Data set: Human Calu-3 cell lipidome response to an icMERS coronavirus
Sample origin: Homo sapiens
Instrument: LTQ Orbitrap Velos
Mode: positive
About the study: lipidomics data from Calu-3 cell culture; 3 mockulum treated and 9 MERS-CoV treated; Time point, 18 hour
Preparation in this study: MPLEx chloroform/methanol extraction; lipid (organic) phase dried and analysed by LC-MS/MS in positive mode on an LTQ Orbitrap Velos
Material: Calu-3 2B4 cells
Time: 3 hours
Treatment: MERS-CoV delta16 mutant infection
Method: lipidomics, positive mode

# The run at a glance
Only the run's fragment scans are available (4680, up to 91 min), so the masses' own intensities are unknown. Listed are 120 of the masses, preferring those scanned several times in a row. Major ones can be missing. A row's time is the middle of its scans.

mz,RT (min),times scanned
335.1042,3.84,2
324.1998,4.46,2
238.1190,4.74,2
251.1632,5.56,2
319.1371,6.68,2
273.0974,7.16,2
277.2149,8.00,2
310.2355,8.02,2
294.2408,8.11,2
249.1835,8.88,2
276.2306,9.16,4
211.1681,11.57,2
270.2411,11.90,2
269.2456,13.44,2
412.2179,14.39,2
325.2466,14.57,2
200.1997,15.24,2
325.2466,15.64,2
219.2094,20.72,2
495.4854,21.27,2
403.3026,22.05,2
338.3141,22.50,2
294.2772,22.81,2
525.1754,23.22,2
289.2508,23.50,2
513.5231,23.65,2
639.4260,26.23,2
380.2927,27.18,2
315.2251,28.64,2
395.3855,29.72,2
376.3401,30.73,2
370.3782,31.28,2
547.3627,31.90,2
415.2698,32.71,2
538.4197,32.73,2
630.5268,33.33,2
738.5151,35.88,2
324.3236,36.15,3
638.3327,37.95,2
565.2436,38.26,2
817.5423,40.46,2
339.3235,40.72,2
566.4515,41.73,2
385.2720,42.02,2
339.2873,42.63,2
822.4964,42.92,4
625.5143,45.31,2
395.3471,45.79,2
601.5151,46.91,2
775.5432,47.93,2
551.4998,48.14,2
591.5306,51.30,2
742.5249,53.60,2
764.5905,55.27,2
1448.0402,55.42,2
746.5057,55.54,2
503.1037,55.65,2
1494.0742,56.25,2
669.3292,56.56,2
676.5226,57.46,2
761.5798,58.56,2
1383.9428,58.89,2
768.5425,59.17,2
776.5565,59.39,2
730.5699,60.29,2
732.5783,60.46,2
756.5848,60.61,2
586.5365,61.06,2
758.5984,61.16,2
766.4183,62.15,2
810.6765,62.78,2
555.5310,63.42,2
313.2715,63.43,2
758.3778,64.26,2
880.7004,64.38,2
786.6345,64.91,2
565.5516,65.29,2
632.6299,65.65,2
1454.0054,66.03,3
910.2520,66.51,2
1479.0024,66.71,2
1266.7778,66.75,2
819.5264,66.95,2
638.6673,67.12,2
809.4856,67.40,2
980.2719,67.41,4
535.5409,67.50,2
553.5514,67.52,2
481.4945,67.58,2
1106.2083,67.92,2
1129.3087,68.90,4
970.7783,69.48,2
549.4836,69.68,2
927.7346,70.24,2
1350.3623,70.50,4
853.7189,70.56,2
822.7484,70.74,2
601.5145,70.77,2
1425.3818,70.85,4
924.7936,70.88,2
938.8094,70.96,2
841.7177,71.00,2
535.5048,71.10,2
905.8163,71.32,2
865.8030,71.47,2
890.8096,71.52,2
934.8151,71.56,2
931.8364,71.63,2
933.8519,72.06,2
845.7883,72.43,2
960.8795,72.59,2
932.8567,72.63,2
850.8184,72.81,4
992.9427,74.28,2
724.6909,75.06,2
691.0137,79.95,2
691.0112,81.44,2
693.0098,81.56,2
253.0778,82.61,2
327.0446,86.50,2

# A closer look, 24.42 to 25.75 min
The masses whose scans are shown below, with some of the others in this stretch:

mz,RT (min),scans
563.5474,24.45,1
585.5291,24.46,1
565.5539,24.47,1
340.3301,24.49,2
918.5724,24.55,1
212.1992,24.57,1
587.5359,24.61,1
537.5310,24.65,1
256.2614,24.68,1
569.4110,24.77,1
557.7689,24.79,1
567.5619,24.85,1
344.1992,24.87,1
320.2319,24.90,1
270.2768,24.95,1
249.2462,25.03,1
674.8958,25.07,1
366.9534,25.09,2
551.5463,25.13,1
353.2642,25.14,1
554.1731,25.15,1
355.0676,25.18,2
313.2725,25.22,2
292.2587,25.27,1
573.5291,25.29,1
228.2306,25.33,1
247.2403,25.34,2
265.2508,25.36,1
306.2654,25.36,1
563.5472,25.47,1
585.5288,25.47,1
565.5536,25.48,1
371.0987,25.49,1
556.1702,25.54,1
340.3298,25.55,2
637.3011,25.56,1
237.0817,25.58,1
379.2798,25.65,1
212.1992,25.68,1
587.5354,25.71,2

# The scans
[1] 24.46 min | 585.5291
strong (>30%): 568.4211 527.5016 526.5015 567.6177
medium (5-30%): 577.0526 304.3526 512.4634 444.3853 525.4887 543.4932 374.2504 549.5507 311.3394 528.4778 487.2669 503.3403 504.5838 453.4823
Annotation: The ion is C36H70N2NaO2+. Another ion of the same compound would help confirm this.

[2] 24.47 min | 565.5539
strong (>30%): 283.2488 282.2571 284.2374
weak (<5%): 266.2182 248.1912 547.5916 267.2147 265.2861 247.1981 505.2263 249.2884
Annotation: Ion formula probably C36H71N2O2+. The selected precursor is its M+2 isotope peak.

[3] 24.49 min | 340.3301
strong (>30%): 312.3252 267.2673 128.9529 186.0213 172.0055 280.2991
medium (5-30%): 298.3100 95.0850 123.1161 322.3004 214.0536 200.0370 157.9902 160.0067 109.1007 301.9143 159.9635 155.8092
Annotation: By mass alone: 123.1161 C9H15+, 109.1007 C8H13+, 95.0850 C7H11+.

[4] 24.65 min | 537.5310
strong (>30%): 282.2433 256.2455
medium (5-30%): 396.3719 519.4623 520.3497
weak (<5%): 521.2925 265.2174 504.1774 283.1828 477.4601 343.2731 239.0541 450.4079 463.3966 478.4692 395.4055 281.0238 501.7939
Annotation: Ion formula probably C34H69N2O2+. This scan alone may not settle the call.

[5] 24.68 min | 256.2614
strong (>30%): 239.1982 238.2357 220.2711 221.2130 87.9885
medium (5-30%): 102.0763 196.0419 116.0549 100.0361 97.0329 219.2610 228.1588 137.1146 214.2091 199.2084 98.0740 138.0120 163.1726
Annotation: Ion formula probably C16H34NO+. Much of the strong signal is not assigned to this ion.

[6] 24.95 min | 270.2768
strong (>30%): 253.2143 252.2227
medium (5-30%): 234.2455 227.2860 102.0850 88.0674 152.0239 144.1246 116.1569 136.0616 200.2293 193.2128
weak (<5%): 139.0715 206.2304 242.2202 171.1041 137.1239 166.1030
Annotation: Ion formula probably C17H36NO+. This scan alone may not settle the call.

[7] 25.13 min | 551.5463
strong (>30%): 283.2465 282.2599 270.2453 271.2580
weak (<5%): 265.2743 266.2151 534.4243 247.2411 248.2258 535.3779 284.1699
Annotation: Ion formula probably C35H71N2O2+. This scan alone may not settle the call. Much of the strong signal is not assigned to this ion.

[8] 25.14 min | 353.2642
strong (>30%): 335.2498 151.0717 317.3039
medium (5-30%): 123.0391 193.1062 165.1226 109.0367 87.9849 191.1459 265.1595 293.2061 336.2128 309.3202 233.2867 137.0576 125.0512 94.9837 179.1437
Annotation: By mass alone: 165.1226 C6H17N2O3+.

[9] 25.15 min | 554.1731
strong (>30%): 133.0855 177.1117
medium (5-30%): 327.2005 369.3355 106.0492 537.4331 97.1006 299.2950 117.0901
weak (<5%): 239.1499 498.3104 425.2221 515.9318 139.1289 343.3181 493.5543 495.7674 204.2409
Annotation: By mass alone: 133.0855 C6H13O3+, 106.0492 C3H8NO3+, 97.1006 C7H13+. Commonly read as 133.0855 (polyethylene glycol unit), though other structures fit.

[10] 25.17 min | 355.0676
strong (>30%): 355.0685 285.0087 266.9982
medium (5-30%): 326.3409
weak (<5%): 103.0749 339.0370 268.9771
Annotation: Reads as siloxane background ion.

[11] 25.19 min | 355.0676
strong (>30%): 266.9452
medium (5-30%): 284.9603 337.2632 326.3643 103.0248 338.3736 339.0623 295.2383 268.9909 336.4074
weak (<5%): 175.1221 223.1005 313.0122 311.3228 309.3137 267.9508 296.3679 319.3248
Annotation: Reads as siloxane background ion. This scan alone may not settle the call.

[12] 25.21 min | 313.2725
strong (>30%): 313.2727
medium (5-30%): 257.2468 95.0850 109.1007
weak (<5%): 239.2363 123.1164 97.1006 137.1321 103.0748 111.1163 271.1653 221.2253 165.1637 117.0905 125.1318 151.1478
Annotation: Probably MG 16:0, C19H38O4, as [M+H-H2O]+.

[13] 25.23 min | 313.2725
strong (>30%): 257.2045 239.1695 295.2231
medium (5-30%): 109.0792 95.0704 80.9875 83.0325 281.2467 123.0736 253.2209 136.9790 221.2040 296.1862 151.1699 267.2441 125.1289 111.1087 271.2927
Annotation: The ion is C19H37O3+. This scan alone may not settle the call. Much of the strong signal is not assigned to this ion.

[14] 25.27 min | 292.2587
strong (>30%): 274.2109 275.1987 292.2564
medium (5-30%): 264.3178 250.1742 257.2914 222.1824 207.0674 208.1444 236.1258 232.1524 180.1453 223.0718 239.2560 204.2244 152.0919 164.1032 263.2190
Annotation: Ion formula probably C17H35NNaO+. Another ion of the same compound would help confirm this. Much of the strong signal is not assigned to this ion.

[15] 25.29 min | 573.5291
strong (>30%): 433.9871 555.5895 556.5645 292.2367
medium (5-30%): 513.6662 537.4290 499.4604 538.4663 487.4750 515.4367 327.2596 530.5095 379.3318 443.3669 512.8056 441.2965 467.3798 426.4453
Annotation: Ion formula probably C35H70N2NaO2+. Another ion of the same compound would help confirm this. Much of the strong signal is not assigned to this ion.

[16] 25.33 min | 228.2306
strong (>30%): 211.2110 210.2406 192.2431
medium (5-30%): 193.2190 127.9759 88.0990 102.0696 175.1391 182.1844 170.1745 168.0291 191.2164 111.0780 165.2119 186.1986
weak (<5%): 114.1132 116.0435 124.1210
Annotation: Ion formula probably C14H30NO+. Much of the strong signal is not assigned to this ion.

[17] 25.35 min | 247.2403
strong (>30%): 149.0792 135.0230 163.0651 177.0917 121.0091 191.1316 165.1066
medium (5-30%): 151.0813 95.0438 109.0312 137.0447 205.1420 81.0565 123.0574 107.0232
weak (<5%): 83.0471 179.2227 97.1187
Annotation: The ion is C18H31+. This scan alone may not settle the call. Much of the strong signal is not assigned to this ion.

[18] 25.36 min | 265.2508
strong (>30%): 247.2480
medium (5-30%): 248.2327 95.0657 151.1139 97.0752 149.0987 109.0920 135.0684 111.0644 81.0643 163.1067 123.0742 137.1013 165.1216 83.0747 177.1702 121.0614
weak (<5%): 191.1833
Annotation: The ion is C18H33O+. This scan alone may not settle the call. Much of the strong signal is not assigned to this ion.

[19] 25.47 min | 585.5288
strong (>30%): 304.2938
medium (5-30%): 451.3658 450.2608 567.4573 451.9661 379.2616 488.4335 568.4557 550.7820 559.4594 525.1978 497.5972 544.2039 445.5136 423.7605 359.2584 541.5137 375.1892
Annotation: The ion is C36H70N2NaO2+. Another ion of the same compound would help confirm this. Much of the strong signal is not assigned to this ion.

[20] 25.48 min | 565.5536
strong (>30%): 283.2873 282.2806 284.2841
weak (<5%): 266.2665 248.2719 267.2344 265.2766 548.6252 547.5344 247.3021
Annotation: Ion formula probably C36H71N2O2+. The selected precursor is its M+2 isotope peak.

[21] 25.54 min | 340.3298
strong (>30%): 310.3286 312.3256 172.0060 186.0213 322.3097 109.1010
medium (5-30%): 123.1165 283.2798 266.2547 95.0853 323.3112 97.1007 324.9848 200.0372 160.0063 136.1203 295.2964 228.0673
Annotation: By mass alone: 123.1165 C9H15+, 109.1010 C8H13+, 97.1007 C7H13+, 95.0853 C7H11+.

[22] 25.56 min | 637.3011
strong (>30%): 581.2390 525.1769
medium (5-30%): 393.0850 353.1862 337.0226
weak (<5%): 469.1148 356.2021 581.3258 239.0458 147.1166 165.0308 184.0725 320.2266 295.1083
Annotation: Tentative formulas, best first: C33H51O8P2+ 0.12.

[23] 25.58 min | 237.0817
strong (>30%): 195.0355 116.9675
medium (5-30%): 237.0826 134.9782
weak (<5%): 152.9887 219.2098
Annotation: Reads as inorganic or metal-containing ion.

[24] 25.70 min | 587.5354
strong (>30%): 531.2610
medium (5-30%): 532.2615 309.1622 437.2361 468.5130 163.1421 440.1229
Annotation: Ion formula probably C39H71O3+. Another ion of the same compound would help confirm this.

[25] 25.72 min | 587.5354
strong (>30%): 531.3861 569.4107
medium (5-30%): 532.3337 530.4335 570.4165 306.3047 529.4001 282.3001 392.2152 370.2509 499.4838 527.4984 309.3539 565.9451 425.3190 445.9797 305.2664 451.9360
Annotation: Ion formula probably C39H71O3+. Another ion of the same compound would help confirm this. Much of the strong signal is not assigned to this ion.

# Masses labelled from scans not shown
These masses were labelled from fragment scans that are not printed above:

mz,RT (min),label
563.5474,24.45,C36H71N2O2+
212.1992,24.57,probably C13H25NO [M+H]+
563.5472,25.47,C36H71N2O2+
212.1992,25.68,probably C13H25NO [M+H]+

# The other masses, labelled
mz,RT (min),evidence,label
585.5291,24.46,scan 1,probably C36H70N2NaO2+
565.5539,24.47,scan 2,perhaps an isotope peak of C36H71N2O2+
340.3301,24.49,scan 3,unknown
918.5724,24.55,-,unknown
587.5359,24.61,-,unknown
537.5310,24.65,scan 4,tentatively C34H69N2O2+
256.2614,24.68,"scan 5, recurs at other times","tentatively C16H34NO+ (the spectrum may be mixed) (perhaps background, or a peak's tail)"
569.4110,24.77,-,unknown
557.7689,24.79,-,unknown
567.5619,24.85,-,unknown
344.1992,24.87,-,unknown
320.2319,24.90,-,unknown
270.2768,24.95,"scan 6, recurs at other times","tentatively C17H36NO+ (perhaps background, or a peak's tail)"
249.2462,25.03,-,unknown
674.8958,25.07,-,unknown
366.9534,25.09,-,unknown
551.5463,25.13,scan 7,tentatively C35H71N2O2+ (the spectrum may be mixed)
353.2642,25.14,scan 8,unknown
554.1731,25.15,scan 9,unknown
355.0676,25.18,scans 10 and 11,probably a siloxane background ion
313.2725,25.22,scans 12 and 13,"likely MG 16:0, C19H38O4 [M+H-H2O]+"
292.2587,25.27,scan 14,tentatively C17H35NNaO+ (the spectrum may be mixed)
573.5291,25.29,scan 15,tentatively C35H70N2NaO2+ (the spectrum may be mixed)
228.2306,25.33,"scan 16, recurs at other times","tentatively C14H30NO+ (the spectrum may be mixed) (perhaps background, or a peak's tail)"
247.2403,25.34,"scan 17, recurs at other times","probably C18H31+ (the spectrum may be mixed) (perhaps background, or a peak's tail)"
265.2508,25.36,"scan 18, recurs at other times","probably C18H33O+ (the spectrum may be mixed) (perhaps background, or a peak's tail)"
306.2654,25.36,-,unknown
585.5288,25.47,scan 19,probably C36H70N2NaO2+ (the spectrum may be mixed)
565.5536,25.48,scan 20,perhaps an isotope peak of C36H71N2O2+
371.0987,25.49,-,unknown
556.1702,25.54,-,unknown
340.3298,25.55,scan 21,unknown
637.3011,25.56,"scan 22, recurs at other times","unknown (perhaps background, or a peak's tail)"
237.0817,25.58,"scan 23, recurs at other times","probably an inorganic or metal-containing ion (perhaps background, or a peak's tail)"
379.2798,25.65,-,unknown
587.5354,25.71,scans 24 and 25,tentatively C39H71O3+